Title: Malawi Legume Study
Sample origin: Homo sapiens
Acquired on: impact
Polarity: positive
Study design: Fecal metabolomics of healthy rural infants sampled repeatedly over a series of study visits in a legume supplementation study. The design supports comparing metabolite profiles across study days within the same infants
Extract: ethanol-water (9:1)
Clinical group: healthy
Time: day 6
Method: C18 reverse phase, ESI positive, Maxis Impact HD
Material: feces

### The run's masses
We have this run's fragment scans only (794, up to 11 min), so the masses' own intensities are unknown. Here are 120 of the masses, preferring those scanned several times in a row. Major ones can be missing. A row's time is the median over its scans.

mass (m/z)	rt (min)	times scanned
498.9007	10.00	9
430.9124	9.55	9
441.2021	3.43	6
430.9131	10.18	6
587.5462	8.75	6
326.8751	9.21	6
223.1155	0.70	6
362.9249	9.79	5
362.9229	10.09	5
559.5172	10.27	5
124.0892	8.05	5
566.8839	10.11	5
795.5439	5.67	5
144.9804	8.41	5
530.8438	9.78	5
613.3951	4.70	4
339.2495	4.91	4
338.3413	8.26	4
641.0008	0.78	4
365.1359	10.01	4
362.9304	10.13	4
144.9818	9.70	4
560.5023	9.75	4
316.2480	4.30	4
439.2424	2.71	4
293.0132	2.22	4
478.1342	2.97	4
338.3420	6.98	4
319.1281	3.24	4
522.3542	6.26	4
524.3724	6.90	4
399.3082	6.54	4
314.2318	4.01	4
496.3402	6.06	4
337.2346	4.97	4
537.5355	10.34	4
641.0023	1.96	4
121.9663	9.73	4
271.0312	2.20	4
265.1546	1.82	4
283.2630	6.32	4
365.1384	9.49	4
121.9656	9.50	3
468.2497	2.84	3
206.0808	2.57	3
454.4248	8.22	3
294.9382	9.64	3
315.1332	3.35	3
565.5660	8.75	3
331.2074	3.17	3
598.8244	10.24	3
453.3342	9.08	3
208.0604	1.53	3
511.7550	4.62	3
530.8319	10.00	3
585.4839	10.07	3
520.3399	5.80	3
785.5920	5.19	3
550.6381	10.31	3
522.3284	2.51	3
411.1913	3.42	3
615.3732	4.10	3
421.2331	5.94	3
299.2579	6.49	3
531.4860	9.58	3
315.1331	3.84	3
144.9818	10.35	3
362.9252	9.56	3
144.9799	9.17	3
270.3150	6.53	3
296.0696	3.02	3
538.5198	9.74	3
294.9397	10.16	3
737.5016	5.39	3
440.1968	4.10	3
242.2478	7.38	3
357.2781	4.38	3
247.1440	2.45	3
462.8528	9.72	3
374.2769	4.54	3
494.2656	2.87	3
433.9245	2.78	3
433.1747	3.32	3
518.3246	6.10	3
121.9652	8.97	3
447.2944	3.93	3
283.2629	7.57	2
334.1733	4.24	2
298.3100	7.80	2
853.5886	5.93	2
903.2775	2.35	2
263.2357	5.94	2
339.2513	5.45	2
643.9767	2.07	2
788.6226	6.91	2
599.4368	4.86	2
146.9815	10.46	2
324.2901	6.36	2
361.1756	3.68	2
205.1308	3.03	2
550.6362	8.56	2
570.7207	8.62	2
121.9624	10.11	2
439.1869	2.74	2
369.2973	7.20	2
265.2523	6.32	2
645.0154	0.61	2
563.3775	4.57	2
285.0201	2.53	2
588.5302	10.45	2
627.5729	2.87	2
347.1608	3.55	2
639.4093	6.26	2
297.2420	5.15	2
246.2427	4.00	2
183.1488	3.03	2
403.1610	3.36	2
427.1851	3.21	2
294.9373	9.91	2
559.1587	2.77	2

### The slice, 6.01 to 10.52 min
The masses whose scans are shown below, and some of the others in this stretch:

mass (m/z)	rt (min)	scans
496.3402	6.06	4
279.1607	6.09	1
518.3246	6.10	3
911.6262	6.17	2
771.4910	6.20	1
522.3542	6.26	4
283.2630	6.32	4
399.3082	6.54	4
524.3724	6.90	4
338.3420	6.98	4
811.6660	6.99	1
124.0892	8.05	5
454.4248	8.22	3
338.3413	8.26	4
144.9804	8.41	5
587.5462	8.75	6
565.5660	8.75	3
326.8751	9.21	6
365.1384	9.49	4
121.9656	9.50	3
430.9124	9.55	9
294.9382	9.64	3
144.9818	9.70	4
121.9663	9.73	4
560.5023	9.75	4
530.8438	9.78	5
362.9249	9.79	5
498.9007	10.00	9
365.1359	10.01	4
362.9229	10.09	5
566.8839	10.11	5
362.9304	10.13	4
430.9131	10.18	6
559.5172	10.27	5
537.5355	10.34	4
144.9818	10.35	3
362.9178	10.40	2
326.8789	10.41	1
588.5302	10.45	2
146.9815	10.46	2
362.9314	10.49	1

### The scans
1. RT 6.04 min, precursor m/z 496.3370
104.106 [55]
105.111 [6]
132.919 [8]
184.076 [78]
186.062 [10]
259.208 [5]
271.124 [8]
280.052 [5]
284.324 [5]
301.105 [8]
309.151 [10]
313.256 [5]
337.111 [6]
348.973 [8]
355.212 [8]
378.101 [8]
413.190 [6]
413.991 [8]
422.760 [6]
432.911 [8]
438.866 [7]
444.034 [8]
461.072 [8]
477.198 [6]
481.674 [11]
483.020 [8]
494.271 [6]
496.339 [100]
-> Tentative composition C24H51NO7P+. Likely class: Glycerophospholipids.
Peak assignments: 104.106: C5H14NO+ | 184.076: C12H10NO+ | 496.339: precursor

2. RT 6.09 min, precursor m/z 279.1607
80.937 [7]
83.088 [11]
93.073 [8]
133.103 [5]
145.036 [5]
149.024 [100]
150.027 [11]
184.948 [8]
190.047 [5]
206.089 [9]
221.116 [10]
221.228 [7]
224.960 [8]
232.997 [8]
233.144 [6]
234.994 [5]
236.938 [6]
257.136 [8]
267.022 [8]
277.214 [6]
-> Ion C16H23O4+, likely [M+H]+ of C16H22O4; structure open. Likely class: Benzene and substituted derivatives.
Peak assignments: 149.024: C8H5O3+ loss of C8H18O

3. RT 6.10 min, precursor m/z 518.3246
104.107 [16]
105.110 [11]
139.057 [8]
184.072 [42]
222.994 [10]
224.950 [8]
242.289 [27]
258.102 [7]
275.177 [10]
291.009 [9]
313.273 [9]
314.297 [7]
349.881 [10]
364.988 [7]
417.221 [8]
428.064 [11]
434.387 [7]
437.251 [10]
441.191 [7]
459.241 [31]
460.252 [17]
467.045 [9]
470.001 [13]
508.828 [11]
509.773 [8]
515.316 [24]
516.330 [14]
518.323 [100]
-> The ion is C24H50NNaO7P+. A better scan would help confirm this.

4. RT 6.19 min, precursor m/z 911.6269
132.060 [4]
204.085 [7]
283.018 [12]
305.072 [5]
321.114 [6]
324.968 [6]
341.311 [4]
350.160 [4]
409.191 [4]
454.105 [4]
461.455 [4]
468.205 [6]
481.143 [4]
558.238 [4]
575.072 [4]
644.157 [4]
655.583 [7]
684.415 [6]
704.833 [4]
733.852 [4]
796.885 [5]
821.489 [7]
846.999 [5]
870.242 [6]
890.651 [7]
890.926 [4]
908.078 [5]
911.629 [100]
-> The ion is C45H92NaO16+. This ion alone may not settle the call.

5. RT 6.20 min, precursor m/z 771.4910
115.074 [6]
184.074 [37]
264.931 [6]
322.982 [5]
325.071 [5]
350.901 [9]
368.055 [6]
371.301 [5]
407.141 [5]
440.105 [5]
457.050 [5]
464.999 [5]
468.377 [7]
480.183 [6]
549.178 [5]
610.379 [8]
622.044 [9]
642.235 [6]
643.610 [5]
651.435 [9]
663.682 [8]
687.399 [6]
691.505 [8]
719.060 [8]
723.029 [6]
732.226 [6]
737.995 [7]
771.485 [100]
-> Tentatively the lipid PS 34:5 (C40H68NO10P, [M+NH4]+).

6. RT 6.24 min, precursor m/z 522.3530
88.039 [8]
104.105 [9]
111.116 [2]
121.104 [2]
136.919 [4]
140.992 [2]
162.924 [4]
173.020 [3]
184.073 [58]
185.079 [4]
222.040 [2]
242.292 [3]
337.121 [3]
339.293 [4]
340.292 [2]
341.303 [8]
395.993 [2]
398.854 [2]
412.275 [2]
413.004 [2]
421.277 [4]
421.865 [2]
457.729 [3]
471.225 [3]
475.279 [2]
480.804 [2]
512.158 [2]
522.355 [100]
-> Tentative composition C26H53NO7P+. Likely class: Glycerophospholipids.
Peak assignments: 88.039: C3H6NO2+ | 173.020: C3H10O6P+ | 184.073: C5H15NO4P+ | 341.303: C21H41O3+ loss of C5H12NO4P | 522.355: precursor

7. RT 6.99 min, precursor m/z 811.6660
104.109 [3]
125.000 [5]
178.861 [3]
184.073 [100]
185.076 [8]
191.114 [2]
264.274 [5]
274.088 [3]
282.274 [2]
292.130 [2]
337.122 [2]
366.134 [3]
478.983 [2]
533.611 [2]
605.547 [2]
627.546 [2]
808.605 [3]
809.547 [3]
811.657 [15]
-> SM 42:3;O2, C47H91N2O6P, [M+H]+; sphingomyelin by its class-specific fragments.
Peak assignments: 125.000: C2H6O4P+ | 184.073: C5H15NO4P+

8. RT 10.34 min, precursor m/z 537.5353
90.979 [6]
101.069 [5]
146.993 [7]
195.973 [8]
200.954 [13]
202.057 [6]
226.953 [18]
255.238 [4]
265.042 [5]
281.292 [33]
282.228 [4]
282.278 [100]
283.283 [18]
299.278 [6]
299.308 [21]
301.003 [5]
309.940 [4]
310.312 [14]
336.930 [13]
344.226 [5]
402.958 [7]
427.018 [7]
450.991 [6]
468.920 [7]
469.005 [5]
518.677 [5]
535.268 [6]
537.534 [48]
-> Ion C34H69N2O2+, likely [M+H]+ of C34H68N2O2; structure open.
Ranked candidates for C34H68N2O2 [M+H]+: N-[2-(hexadecanoylamino)ethyl]hexadecanamide, CCCCCCCCCCCCCCCC(=O)NCCNC(=O)CCCCCCCCCCCCCCC 0.32 | 2-hexyl-N-[2-(2-hexyldecanoylamino)ethyl]decanamide, CCCCCCCCC(CCCCCC)C(=O)NCCNC(=O)C(CCCCCC)CCCCCCCC 0.05 | none of these 0.63
Peak assignments: 282.278: C18H36NO+ | 299.308: C18H39N2O+ | 310.312: C20H40NO+ | 537.534: precursor

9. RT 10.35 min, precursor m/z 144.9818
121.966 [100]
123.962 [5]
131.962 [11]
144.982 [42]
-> Likely inorganic or metal-containing ion.

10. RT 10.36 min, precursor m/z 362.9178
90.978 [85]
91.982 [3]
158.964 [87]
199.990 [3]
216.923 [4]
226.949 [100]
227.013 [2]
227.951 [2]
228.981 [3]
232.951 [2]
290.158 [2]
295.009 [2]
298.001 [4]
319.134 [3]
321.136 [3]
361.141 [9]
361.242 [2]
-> Likely inorganic or metal-containing ion.

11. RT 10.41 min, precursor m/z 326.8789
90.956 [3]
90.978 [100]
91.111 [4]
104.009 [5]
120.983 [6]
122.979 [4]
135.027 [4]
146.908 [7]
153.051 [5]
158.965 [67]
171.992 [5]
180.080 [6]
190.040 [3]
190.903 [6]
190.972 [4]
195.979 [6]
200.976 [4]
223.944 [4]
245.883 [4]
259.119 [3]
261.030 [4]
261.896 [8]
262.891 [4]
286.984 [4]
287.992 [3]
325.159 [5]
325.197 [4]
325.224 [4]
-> Reads as salt cluster ion (C2H4O4Cl2F3Na3K+).

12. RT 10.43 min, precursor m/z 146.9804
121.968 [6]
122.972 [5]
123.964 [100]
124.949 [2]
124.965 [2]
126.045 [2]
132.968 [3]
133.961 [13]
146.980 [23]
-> Likely inorganic or metal-containing ion.

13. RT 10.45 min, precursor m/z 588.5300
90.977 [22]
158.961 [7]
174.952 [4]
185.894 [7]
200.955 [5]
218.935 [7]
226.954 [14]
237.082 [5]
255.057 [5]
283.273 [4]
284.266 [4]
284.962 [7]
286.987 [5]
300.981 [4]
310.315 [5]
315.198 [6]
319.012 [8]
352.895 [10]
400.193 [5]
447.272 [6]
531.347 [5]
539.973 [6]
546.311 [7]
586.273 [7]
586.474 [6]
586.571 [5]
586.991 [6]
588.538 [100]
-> The ion is C36H71NNaO3+. This ion alone may not settle the call.

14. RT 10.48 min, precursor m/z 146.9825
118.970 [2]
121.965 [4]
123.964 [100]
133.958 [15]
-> Likely inorganic or metal-containing ion.

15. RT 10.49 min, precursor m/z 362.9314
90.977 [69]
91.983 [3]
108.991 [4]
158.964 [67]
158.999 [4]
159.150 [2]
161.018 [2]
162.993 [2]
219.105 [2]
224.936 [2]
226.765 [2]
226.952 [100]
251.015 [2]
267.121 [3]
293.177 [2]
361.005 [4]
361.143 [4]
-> Reads as salt cluster ion (C2H9O10SNa6+).

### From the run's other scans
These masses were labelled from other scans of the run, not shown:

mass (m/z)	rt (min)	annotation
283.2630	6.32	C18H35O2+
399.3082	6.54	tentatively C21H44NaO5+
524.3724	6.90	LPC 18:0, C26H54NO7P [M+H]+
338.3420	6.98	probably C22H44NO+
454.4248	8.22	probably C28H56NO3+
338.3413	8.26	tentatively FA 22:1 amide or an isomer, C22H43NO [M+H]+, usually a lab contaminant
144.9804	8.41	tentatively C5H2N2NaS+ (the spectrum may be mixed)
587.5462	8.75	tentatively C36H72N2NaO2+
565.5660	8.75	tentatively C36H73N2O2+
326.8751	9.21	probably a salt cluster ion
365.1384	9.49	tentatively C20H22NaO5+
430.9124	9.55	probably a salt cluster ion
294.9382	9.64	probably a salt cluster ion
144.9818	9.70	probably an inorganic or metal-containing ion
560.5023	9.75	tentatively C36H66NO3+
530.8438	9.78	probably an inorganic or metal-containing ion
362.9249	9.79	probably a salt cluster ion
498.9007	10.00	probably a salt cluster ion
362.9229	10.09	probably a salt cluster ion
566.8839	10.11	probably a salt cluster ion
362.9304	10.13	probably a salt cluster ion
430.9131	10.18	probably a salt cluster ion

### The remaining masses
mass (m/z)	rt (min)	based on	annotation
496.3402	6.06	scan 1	tentatively C24H51NO7P+
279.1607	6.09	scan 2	probably C16H22O4 [M+H]+
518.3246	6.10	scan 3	probably C24H50NNaO7P+
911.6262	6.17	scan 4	probably C45H92NaO16+
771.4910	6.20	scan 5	tentatively PS 34:5, C40H68NO10P [M+NH4]+
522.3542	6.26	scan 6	tentatively C26H53NO7P+
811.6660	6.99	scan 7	SM 42:3;O2, C47H91N2O6P [M+H]+
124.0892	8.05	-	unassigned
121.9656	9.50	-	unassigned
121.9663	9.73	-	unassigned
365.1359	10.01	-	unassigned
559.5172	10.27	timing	probably [M+Na]+ of the molecule that gives 537.5355 (C34H68N2O2)
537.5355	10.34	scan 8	probably C34H68N2O2 [M+H]+
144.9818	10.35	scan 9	probably an inorganic or metal-containing ion
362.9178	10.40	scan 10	probably an inorganic or metal-containing ion
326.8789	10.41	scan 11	probably a salt cluster ion
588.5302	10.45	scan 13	probably C36H71NNaO3+
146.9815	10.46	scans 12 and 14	probably an inorganic or metal-containing ion
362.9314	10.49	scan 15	probably a salt cluster ion

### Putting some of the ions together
- At 10.34 min, 2 masses probably come from one molecule, C34H68N2O2: 537.5355 [M+H]+ and 559.5172 [M+Na]+.